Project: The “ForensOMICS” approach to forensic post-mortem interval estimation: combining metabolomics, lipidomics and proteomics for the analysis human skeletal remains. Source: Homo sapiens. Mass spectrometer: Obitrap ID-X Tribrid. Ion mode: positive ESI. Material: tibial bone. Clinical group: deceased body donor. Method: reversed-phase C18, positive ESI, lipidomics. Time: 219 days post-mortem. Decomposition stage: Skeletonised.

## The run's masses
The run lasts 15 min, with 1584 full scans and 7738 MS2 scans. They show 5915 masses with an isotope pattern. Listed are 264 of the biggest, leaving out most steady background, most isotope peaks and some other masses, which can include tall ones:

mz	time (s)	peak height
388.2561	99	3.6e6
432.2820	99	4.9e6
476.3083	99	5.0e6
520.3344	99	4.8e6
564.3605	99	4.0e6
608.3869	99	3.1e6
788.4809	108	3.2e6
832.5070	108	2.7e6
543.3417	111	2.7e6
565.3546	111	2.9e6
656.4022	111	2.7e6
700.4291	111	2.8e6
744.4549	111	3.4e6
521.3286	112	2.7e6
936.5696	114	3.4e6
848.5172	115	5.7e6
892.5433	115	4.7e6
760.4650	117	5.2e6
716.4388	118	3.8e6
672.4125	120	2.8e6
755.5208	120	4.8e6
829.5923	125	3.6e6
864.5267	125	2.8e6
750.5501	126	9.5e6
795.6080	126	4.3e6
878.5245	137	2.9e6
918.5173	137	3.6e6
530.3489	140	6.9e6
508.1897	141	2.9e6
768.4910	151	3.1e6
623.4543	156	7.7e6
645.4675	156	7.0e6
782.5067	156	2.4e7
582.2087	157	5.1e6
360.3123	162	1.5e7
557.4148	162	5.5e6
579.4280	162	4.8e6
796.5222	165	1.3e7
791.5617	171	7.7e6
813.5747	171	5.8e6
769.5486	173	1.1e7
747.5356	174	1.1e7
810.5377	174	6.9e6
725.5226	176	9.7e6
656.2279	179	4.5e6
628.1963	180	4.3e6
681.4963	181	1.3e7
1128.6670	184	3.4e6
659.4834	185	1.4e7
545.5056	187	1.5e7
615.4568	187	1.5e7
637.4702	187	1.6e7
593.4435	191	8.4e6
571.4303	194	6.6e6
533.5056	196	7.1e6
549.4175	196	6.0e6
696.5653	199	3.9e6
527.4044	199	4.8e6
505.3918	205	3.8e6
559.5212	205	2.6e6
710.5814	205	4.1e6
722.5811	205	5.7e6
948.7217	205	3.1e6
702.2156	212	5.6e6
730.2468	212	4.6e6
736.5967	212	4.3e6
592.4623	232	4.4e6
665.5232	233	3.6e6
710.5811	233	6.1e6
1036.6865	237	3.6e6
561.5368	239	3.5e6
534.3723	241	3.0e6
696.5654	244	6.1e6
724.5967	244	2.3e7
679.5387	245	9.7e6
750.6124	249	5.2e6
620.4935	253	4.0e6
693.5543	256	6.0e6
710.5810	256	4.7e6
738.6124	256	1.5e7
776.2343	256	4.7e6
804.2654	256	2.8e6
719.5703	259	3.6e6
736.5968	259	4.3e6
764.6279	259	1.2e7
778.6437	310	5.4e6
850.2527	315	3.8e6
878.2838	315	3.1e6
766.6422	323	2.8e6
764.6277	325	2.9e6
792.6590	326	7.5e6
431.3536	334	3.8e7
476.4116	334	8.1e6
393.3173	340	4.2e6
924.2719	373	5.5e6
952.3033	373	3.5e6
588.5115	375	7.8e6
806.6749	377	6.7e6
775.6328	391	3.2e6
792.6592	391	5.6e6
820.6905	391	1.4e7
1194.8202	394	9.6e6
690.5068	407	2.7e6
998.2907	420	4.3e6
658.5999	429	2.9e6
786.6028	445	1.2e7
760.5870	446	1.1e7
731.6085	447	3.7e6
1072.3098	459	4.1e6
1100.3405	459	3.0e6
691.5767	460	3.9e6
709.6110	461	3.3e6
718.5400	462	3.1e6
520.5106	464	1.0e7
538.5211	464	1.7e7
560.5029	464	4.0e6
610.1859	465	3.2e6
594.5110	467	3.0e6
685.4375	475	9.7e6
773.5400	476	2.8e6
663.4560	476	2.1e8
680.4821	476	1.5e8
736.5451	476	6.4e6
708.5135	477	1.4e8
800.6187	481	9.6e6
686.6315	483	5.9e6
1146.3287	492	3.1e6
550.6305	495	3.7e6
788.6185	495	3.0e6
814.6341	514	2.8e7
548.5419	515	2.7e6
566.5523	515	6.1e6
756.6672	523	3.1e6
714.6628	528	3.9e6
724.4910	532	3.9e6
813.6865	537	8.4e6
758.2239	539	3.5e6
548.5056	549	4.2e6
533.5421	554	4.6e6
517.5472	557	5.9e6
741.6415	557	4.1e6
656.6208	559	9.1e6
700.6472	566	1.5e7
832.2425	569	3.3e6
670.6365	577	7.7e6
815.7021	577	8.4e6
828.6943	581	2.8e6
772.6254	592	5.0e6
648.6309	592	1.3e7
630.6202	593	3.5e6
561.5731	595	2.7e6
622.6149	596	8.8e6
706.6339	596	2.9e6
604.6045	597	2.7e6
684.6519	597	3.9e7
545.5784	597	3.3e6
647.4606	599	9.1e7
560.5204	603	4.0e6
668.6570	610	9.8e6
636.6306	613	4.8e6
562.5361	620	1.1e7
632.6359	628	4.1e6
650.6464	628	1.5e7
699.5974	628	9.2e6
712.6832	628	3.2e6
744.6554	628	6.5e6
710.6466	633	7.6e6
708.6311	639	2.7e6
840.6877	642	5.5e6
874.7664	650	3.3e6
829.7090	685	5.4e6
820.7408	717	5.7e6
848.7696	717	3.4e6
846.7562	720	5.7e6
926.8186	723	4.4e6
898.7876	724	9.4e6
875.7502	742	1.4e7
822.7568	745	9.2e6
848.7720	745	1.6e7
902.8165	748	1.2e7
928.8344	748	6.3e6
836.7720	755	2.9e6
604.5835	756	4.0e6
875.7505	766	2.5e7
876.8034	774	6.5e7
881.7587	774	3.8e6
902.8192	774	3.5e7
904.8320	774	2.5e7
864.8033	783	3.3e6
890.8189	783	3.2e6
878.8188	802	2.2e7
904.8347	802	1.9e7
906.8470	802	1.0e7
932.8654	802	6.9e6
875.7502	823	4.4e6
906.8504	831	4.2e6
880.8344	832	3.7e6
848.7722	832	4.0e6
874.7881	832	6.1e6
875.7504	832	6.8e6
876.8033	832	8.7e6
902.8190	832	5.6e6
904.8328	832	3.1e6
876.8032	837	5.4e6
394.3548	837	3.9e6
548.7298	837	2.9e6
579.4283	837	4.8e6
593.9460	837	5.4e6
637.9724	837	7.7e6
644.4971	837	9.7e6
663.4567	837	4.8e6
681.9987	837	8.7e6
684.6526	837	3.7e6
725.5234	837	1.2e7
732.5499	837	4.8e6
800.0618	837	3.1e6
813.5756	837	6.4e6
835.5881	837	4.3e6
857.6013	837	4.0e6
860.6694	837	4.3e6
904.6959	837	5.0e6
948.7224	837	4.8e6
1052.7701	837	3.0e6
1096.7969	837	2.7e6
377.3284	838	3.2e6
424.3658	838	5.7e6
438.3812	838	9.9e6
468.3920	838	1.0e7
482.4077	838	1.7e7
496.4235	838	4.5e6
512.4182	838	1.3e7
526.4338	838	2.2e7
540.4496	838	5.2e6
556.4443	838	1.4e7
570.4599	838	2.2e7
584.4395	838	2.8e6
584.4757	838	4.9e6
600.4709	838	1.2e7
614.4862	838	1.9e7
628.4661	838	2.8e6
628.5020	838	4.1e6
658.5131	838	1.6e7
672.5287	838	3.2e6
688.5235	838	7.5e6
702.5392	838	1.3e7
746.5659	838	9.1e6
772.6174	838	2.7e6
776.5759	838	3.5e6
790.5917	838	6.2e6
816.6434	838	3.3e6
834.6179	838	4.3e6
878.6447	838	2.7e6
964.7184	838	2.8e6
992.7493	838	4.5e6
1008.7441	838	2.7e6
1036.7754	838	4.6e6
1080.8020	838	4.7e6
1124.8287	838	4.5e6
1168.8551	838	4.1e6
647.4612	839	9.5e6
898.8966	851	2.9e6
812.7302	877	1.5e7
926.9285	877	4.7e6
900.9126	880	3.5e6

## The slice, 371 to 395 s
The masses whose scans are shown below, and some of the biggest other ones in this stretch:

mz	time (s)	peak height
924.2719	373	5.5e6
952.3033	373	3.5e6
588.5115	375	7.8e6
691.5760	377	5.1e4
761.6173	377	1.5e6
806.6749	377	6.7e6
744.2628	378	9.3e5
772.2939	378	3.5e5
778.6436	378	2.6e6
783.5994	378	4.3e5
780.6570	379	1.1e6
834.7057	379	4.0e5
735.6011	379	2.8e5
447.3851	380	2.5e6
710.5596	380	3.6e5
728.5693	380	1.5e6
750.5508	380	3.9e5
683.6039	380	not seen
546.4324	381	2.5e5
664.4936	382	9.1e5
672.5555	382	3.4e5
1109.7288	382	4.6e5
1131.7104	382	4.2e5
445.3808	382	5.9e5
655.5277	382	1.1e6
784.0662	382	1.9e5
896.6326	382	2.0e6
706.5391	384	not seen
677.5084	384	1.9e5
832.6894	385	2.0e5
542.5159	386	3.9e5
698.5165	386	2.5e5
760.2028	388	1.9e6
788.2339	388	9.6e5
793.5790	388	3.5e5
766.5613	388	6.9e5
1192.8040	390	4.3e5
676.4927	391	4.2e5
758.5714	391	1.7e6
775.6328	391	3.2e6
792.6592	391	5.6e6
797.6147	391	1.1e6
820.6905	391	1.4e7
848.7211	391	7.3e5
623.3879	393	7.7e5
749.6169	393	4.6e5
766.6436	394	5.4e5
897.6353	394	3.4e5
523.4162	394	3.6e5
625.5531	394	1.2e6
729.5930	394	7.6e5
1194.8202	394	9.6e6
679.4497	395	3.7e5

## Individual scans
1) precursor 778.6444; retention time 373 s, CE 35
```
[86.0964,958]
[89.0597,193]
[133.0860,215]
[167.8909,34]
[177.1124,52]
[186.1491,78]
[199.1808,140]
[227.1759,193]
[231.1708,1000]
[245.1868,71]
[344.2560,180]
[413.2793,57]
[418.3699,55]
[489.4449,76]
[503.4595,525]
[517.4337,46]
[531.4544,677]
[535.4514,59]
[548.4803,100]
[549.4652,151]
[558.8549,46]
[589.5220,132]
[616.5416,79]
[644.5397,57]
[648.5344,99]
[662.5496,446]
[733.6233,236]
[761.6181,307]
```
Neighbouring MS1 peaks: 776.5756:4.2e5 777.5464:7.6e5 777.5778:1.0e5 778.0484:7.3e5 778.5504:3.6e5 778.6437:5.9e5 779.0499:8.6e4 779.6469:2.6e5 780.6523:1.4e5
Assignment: Best ion formula, uncertain: C44H84N5O6+. Estimated probability 0.78. The spectrum may be mixed.
Peak assignments:
- m/z 86.0964 C5H12N+
- m/z 186.1491 C10H20NO2+
- m/z 199.1808 C11H23N2O+
- m/z 227.1759 C12H23N2O2+
- m/z 231.1708 C11H23N2O3+
- m/z 245.1868 C12H25N2O3+
- m/z 413.2793 C25H37N2O3+
- m/z 418.3699 C27H48NO2+
- m/z 503.4595 C32H59N2O2+
- m/z 517.4337 C27H57N4O5+
- m/z 531.4544 C33H59N2O3+
- m/z 548.4803 C33H62N3O3+
- m/z 549.4652 C33H61N2O4+
- m/z 589.5220 C41H67NO+•
- m/z 616.5416 C38H70N3O3+ (C6H14N2O3 lost)
- m/z 733.6233 C43H81N4O5+ (CH3NO lost)
- m/z 761.6181 C44H81N4O6+ (NH3 lost)

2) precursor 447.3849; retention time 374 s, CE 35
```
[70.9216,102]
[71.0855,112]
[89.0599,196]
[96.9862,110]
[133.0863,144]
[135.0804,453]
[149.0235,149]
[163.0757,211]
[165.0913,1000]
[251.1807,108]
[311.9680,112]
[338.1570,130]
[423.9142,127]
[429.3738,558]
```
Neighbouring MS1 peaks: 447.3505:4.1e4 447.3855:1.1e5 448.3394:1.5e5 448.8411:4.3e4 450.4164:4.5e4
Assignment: Ion C29H51O3+, likely [M+H]+ of C29H50O3; structure open. Estimated probability 0.95.
Peak assignments:
- m/z 71.0855 C5H11+
- m/z 135.0804 C9H11O+
- m/z 163.0757 C10H11O2+
- m/z 165.0913 C10H13O2+
- m/z 429.3738 C29H49O2+ (H2O lost)
Ranked candidates for C29H50O3 [M+H]+:
- 0.38 Tocopherylquinone, CC1=C(C)C(=O)C(CCC(C)(O)CCCC(C)CCCC(C)CCCC(C)C)=C(C)C1=O
- 0.17 Cc1c(O)c(C)c2c(c1CO)OC(C)(CCCC(C)CCCC(C)CCCC(C)C)CC2
- 0.06 CC1=C(C)C2=C(CCC(C)(CCCC(C)CCCC(C)CCCC(C)C)O2)C(C)(O)C1=O
- 0.05 CC1=C(C)C2(O)OC(C)(CCCC(C)CCCC(C)CCCC(C)C)CCC2=C(C)C1=O
- 0.05 CCCCCCCCCCCCCCCCC1(C)CCC2=C(C)C(=O)C(C)=C(C)C2(O)O1
- 0.29 none of these

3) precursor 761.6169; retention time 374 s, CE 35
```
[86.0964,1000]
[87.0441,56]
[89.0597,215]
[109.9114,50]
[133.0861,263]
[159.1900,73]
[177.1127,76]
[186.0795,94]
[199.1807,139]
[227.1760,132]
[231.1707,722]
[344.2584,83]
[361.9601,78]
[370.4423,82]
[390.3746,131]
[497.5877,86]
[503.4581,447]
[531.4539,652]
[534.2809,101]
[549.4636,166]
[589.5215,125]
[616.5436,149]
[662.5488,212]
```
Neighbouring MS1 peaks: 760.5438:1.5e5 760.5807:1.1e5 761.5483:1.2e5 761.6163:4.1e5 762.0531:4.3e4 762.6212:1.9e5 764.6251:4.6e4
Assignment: Appears at about the same time as scan 1, and the two masses fit one molecule, C44H80N4O6, as [M+NH4]+ there and [M+H]+ here. So this ion is probably C44H81N4O6+.
Peak assignments:
- m/z 86.0964 C5H12N+
- m/z 87.0441 C4H7O2+
- m/z 199.1807 C11H23N2O+
- m/z 227.1760 C12H23N2O2+
- m/z 231.1707 C11H23N2O3+
- m/z 344.2584 C22H34NO2+
- m/z 390.3746 C26H48NO+
- m/z 503.4581 C32H59N2O2+
- m/z 531.4539 C33H59N2O3+
- m/z 549.4636 C33H61N2O4+
- m/z 589.5215 C38H69O4+ (C6H12N4O2 lost)

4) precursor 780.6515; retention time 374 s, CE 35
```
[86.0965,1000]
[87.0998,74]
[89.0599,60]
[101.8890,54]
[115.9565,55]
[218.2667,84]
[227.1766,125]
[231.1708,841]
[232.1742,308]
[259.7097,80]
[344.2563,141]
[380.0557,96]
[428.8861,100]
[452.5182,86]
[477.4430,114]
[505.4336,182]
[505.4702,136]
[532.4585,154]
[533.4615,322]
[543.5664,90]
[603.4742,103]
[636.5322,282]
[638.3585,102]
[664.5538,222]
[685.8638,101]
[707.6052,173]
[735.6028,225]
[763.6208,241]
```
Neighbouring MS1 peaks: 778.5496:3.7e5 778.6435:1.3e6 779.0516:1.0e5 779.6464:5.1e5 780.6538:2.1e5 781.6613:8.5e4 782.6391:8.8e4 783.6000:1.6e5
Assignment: Fragments with one fitting formula: 89.0599 C4H9O2+, 86.0965 C5H12N+.

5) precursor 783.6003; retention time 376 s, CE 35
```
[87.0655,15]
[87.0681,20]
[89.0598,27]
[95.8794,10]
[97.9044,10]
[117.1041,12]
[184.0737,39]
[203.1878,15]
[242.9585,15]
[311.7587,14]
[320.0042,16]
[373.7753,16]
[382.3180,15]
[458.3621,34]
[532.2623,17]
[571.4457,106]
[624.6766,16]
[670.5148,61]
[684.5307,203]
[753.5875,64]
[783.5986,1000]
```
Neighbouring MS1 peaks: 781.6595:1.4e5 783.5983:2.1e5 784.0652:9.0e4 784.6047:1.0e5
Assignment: Appears at about the same time as scan 1, and the two masses fit one molecule, C44H80N4O6, as [M+NH4]+ there and [M+Na]+ here. So this ion is probably C44H80N4NaO6+.
Peak assignments:
- m/z 753.5875 C43H78N4NaO5+ (CH2O lost)
- m/z 783.5986 C44H80N4NaO6+ (precursor)

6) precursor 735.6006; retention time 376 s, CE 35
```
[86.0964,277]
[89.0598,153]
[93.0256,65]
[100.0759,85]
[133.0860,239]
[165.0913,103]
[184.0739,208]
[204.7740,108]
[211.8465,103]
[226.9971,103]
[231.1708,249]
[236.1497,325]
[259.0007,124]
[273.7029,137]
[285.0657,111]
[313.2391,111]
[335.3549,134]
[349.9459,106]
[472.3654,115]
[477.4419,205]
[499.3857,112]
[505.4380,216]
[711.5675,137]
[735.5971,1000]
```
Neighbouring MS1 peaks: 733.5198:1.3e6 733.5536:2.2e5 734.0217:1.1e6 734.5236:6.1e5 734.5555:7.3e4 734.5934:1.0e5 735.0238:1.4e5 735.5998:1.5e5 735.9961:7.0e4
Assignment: Fragments with one fitting formula: 165.0913 C10H13O2+, 100.0759 C5H10NO+, 89.0598 C4H9O2+, 86.0964 C5H12N+. The spectrum may be mixed.

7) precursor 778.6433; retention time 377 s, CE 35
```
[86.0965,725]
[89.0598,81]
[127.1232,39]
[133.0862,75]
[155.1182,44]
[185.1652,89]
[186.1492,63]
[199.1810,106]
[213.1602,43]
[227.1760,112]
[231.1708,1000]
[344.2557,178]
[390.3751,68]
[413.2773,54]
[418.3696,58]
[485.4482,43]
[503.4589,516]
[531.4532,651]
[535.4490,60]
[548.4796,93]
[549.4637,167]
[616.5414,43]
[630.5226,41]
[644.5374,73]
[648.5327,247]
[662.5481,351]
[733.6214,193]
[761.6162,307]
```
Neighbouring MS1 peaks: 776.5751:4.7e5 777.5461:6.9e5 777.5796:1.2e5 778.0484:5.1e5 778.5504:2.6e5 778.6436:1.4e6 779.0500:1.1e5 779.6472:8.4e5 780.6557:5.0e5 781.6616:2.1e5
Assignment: Best ion formula, uncertain: C44H84N5O6+. Estimated probability 0.78.
Peak assignments:
- m/z 86.0965 C5H12N+
- m/z 155.1182 C8H15N2O+
- m/z 185.1652 C10H21N2O+
- m/z 186.1492 C10H20NO2+
- m/z 199.1810 C11H23N2O+
- m/z 213.1602 C11H21N2O2+
- m/z 227.1760 C12H23N2O2+
- m/z 231.1708 C11H23N2O3+
- m/z 344.2557 C17H34N3O4+
- m/z 413.2773 C20H37N4O5+
- m/z 418.3696 C27H48NO2+
- m/z 485.4482 C32H57N2O+
- m/z 503.4589 C32H59N2O2+
- m/z 531.4532 C33H59N2O3+
- m/z 535.4490 C32H59N2O4+
- m/z 548.4796 C33H62N3O3+
- m/z 549.4637 C33H61N2O4+
- m/z 616.5414 C38H70N3O3+ (C6H14N2O3 lost)
- m/z 644.5374 C39H70N3O4+ (C5H14N2O2 lost)
- m/z 648.5327 C38H70N3O5+ (C6H14N2O lost)
- m/z 662.5481 C39H72N3O5+ (C5H12N2O lost)
- m/z 733.6214 C43H81N4O5+ (CH3NO lost)
- m/z 761.6162 C44H81N4O6+ (NH3 lost)

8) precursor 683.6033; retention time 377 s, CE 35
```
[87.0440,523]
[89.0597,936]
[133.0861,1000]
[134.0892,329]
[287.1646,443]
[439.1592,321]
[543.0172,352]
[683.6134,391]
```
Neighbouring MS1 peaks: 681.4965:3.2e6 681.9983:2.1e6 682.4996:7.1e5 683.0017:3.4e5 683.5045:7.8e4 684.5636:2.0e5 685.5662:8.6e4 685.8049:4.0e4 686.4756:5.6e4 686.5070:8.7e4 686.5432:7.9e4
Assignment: Best ion formula, uncertain: C41H80NO6+. What was isolated is the M+1 isotope of that ion. Estimated probability 0.57.

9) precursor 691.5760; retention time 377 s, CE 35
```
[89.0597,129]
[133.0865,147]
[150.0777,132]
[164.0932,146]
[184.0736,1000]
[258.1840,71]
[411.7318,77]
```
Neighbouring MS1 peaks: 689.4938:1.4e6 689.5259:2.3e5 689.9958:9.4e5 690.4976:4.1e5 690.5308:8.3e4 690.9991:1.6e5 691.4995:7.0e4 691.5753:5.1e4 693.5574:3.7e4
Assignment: Ion C38H80N2O6P+, likely [M+H]+ of C38H79N2O6P; structure open. Estimated probability 0.88. Likely class: Sphingolipids. This scan alone may not settle the call. The spectrum may be mixed.
Peak assignments:
- m/z 184.0736 C5H15NO4P+

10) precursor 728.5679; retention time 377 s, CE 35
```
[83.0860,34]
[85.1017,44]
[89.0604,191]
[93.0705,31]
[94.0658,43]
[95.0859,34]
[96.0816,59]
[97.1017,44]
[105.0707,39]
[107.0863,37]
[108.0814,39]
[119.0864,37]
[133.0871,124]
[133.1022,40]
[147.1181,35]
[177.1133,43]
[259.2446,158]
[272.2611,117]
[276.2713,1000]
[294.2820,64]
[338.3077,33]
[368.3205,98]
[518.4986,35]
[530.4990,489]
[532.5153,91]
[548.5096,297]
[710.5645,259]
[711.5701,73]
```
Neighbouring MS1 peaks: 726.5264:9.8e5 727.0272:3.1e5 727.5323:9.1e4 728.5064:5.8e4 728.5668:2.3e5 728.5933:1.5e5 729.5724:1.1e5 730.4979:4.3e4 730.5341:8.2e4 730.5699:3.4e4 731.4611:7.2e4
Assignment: Ion formula C41H78NO9+; adduct and structure open.

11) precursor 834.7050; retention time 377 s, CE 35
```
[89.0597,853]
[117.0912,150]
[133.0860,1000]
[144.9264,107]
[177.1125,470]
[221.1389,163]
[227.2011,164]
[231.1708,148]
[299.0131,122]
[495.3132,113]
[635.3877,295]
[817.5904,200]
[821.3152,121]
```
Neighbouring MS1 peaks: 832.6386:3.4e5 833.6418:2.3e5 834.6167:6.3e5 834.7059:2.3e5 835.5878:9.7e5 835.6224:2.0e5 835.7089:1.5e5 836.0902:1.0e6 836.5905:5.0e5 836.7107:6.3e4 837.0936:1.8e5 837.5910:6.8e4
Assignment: Fragments with one fitting formula: 117.0912 C6H13O2+, 89.0597 C4H9O2+. The spectrum may be mixed.

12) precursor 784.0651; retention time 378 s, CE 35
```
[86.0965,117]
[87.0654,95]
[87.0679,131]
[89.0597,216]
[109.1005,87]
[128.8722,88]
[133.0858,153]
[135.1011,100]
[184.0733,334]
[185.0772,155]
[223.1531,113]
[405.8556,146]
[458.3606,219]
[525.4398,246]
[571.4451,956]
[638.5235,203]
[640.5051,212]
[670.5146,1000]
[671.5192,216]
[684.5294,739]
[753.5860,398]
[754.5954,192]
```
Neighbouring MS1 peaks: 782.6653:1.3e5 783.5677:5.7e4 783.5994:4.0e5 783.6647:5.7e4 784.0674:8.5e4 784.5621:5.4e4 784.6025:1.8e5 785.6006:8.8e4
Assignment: Fragments with one fitting formula: 135.1011 C6H15O3+, 89.0597 C4H9O2+, 86.0965 C5H12N+. The spectrum may be mixed.

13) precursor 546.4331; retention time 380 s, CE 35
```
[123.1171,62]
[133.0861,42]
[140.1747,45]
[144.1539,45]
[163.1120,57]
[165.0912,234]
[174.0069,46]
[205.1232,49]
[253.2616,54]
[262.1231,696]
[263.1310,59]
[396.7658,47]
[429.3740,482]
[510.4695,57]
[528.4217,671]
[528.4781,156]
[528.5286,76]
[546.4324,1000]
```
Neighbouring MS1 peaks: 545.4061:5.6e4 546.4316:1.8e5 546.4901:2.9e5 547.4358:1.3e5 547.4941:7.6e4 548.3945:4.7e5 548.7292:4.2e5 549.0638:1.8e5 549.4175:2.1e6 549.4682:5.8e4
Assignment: Losses from the precursor: H2O to 528.4217. Fragments with one fitting formula: 163.1120 C11H15O+, 123.1171 C9H15+. The spectrum may be mixed.

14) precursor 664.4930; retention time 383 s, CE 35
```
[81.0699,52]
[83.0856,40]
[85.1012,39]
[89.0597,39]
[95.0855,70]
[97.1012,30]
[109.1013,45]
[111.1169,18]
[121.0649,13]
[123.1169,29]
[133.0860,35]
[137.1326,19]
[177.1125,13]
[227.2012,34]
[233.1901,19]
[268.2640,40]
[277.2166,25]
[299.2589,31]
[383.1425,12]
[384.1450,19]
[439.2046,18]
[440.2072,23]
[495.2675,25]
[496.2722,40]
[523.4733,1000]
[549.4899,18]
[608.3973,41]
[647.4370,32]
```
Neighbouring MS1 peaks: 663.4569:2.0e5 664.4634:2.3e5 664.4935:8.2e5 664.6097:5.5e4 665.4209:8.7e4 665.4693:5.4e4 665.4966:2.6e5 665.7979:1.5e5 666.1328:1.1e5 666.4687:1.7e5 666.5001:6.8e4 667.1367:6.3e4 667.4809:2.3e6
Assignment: Level 3: PE 30:0 | C35H70NO8P | [M+H]+.
Peak assignments:
- m/z 81.0699 C6H9+
- m/z 83.0856 C6H11+
- m/z 95.0855 C7H11+
- m/z 109.1013 C8H13+
- m/z 268.2640 C17H34NO+
- m/z 523.4733 C33H63O4+ (C2H8NO4P lost)

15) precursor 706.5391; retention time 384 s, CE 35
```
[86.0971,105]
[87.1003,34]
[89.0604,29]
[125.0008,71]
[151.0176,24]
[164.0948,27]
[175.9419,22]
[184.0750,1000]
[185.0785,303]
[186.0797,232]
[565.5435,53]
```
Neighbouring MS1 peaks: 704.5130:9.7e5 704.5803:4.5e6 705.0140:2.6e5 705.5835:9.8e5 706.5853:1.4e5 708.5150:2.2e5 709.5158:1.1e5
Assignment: Ion C38H77NO8P+, likely [M+H]+ of C38H76NO8P; structure open. Estimated probability 0.94. Likely class: Glycerophospholipids.
Peak assignments:
- m/z 86.0971 C5H12N+
- m/z 125.0008 C2H6O4P+
- m/z 184.0750 C12H10NO+

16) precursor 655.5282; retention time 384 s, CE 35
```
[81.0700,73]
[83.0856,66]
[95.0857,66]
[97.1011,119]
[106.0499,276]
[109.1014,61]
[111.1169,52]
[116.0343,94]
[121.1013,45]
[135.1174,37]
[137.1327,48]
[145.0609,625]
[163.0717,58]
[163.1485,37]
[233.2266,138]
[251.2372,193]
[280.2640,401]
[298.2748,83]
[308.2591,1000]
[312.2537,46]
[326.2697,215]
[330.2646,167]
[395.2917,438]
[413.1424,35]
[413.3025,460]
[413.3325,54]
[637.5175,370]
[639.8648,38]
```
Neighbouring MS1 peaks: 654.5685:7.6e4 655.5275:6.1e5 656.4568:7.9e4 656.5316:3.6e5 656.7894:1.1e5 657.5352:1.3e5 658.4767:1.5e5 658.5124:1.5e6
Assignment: Ion C37H71N2O7+, likely [M+H]+ of C37H70N2O7; structure open. Estimated probability 0.96.
Peak assignments:
- m/z 81.0700 C6H9+
- m/z 83.0856 C6H11+
- m/z 95.0857 C7H11+
- m/z 97.1011 C7H13+
- m/z 106.0499 C3H8NO3+
- m/z 109.1014 C8H13+
- m/z 111.1169 C8H15+
- m/z 116.0343 C4H6NO3+
- m/z 121.1013 C9H13+
- m/z 137.1327 C10H17+
- m/z 145.0609 C5H9N2O3+
- m/z 163.0717 C5H11N2O4+
- m/z 233.2266 C17H29+
- m/z 251.2372 C17H31O+
- m/z 280.2640 C18H34NO+
- m/z 298.2748 C18H36NO2+
- m/z 308.2591 C19H34NO2+
- m/z 312.2537 C18H34NO3+
- m/z 326.2697 C19H36NO3+
- m/z 330.2646 C18H36NO4+
- m/z 395.2917 C22H39N2O4+
- m/z 413.3025 C22H41N2O5+
- m/z 637.5175 C37H69N2O6+ (H2O lost)
Ranked candidates for C37H70N2O7 [M+H]+:
- 0.45 CC(C)CCCCCCCCCCCC(=O)OC(CCCCCCCCCCCC(C)C)CC(=O)NCC(=O)NC(CO)C(=O)O
- 0.07 NAGlySer 15:0/17:0, CCCCCCCCCCCCCCC(=O)OC(CCCCCCCC)CCCCCCCC(=O)NCC(=O)NC(CO)C(=O)O
- 0.48 none of these

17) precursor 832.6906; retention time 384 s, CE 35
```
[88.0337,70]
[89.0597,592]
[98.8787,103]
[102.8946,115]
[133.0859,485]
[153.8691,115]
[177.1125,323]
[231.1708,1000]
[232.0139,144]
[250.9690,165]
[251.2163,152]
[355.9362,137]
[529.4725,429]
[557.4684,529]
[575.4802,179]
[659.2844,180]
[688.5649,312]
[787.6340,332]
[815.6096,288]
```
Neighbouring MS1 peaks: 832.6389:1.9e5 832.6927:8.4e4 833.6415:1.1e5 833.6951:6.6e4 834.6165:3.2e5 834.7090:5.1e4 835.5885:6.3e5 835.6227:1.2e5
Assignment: Fragments with one fitting formula: 89.0597 C4H9O2+. The spectrum may be mixed.

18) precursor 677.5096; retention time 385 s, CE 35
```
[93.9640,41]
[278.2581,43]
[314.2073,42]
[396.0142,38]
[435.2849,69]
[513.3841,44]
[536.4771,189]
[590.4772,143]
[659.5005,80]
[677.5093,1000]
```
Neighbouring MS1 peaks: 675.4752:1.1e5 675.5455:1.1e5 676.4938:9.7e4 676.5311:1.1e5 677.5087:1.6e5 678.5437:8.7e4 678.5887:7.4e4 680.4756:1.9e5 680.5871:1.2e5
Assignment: Comes out with scan 16, and the two masses fit one molecule, C37H70N2O7, as [M+H]+ there and [M+Na]+ here. That would make the ion C37H70N2NaO7+.
Peak assignments:
- m/z 435.2849 C22H40N2NaO5+
- m/z 677.5093 C37H70N2NaO7+ (precursor)

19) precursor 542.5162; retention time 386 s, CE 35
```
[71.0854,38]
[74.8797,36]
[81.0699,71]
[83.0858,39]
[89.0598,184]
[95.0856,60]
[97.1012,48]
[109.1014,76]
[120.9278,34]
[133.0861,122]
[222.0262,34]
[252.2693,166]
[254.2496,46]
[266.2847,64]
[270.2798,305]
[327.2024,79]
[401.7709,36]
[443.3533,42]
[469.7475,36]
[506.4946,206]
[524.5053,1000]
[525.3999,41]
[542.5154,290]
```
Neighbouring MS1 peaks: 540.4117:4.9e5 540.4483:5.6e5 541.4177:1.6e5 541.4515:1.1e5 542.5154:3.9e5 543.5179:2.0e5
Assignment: Ion C33H68NO4+, likely [M+H]+ of C33H67NO4; structure open. Estimated probability 0.94.
Peak assignments:
- m/z 81.0699 C6H9+
- m/z 95.0856 C7H11+
- m/z 97.1012 C7H13+
- m/z 109.1014 C8H13+
- m/z 252.2693 C17H34N+
- m/z 266.2847 C18H36N+
- m/z 270.2798 C17H36NO+
- m/z 506.4946 C33H64NO2+ (2 H2O lost)
- m/z 524.5053 C33H66NO3+ (H2O lost)
- m/z 542.5154 C33H68NO4+ (precursor)

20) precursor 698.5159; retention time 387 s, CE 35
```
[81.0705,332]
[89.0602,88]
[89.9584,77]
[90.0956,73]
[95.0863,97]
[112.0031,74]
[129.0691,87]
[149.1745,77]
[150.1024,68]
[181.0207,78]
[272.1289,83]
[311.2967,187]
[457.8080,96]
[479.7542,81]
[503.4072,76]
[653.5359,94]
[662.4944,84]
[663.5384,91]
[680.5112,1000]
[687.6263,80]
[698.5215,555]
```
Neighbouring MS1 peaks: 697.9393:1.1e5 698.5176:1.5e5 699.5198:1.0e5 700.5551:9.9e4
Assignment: Fragments with one fitting formula: 150.1024 C8H12N3+, 112.0031 C4H2NO3+, 89.0602 C4H9O2+, 81.0705 C6H9+.

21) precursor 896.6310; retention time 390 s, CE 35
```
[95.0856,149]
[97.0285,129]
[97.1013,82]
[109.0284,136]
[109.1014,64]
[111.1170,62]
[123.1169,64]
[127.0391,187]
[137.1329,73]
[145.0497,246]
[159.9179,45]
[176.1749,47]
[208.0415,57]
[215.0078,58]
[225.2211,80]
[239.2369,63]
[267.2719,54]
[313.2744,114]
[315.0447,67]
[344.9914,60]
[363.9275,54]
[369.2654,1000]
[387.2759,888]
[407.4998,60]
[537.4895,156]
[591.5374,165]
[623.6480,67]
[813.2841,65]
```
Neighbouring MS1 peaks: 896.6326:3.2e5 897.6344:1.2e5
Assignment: Ion C46H90NO15+, likely [M+NH4]+ of C46H86O15; structure open. Estimated probability 0.85.
Peak assignments:
- m/z 95.0856 C7H11+
- m/z 97.0285 C5H5O2+
- m/z 97.1013 C7H13+
- m/z 109.0284 C6H5O2+
- m/z 109.1014 C8H13+
- m/z 111.1170 C8H15+
- m/z 123.1169 C9H15+
- m/z 127.0391 C6H7O3+
- m/z 137.1329 C10H17+
- m/z 145.0497 C6H9O4+
- m/z 225.2211 C15H29O+
- m/z 239.2369 C16H31O+
- m/z 313.2744 C19H37O3+
- m/z 369.2654 C21H37O5+
- m/z 387.2759 C21H39O6+
- m/z 537.4895 C34H65O4+
- m/z 591.5374 C38H71O4+

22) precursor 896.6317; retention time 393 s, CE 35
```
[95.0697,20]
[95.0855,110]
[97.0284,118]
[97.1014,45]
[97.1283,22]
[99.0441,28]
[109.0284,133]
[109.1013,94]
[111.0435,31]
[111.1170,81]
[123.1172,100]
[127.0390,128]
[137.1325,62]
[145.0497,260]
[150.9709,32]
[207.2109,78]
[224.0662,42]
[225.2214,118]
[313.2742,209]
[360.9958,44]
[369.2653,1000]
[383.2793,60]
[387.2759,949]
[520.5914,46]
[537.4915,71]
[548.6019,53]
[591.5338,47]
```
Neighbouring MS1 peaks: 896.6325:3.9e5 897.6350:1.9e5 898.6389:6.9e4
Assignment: Ion C46H90NO15+, likely [M+NH4]+ of C46H86O15; structure open. Estimated probability 0.87.
Peak assignments:
- m/z 95.0855 C7H11+
- m/z 97.0284 C5H5O2+
- m/z 97.1014 C7H13+
- m/z 109.0284 C6H5O2+
- m/z 109.1013 C8H13+
- m/z 111.1170 C8H15+
- m/z 123.1172 C9H15+
- m/z 127.0390 C6H7O3+
- m/z 137.1325 C10H17+
- m/z 145.0497 C6H9O4+
- m/z 207.2109 C15H27+
- m/z 225.2214 C15H29O+
- m/z 313.2742 C19H37O3+
- m/z 369.2653 C21H37O5+
- m/z 383.2793 C22H39O5+
- m/z 387.2759 C21H39O6+
- m/z 591.5338 C38H71O4+

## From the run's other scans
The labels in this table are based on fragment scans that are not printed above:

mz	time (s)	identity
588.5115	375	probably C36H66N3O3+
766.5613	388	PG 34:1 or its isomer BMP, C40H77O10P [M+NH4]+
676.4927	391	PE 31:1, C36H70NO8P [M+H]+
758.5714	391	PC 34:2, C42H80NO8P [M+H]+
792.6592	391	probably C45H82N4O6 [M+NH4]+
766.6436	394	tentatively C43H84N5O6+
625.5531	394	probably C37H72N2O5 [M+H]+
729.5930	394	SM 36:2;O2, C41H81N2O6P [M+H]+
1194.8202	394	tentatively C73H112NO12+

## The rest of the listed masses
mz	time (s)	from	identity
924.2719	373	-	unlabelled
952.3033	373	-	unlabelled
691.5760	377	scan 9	probably C38H79N2O6P [M+H]+ (the spectrum may be mixed)
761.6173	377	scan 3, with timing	probably [M+H]+ of the molecule that gives 778.6436 (tentatively C44H80N4O6)
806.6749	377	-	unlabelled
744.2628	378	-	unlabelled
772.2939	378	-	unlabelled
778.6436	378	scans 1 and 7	tentatively C44H84N5O6+ (the spectrum may be mixed), which with 761.6173 and 783.5994 fits [M+NH4]+ of C44H80N4O6
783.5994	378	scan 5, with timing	probably [M+Na]+ of the molecule that gives 778.6436 (tentatively C44H80N4O6)
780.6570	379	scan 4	unlabelled
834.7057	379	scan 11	unlabelled
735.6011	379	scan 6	unlabelled
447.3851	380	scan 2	probably C29H50O3 [M+H]+
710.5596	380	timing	probably [M+H-H2O]+ of the molecule that gives 728.5693 (C41H77NO9)
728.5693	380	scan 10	probably C41H78NO9+, which with 750.5508 and 710.5596 fits [M+H]+ of C41H77NO9
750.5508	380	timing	probably [M+Na]+ of the molecule that gives 728.5693 (C41H77NO9)
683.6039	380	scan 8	perhaps an isotope peak of C41H80NO6+ (not in the survey scan, so doubtful)
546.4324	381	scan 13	unlabelled
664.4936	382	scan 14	PE 30:0, C35H70NO8P [M+H]+
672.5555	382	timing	probably [M+NH4]+ of the molecule that gives 655.5277 (C37H70N2O7)
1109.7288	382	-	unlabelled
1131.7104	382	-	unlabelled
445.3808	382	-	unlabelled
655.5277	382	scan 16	probably C37H70N2O7 [M+H]+
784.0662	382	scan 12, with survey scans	probably an isotope peak of 783.5654
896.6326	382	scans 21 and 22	probably C46H86O15 [M+NH4]+
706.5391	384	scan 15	probably C38H76NO8P [M+H]+ (not in the survey scan, so doubtful)
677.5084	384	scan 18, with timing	probably [M+Na]+ of the molecule that gives 655.5277 (C37H70N2O7)
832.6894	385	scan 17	unlabelled
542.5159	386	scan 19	probably C33H67NO4 [M+H]+
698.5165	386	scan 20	unlabelled
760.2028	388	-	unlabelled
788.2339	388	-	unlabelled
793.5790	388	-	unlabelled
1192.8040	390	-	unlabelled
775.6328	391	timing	probably [M+H]+ of the molecule that gives 792.6592 (C45H82N4O6)
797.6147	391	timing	probably [M+Na]+ of the molecule that gives 792.6592 (C45H82N4O6)
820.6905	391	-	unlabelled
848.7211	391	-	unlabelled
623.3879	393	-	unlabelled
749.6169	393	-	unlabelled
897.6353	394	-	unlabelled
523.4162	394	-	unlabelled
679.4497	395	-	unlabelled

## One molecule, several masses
- At 378 s, 3 masses probably come from one molecule, C44H80N4O6: 778.6436 [M+NH4]+, 761.6173 [M+H]+ and 783.5994 [M+Na]+.
- At 380 s, 3 masses probably come from one molecule, C41H77NO9: 728.5693 [M+H]+, 750.5508 [M+Na]+ and 710.5596 [M+H-H2O]+.
- At 382 s, 3 masses probably come from one molecule, C37H70N2O7: 655.5277 [M+H]+, 677.5084 [M+Na]+ and 672.5555 [M+NH4]+.
- At 391 s, 3 masses probably come from one molecule, C45H82N4O6: 792.6592 [M+NH4]+, 775.6328 [M+H]+ and 797.6147 [M+Na]+.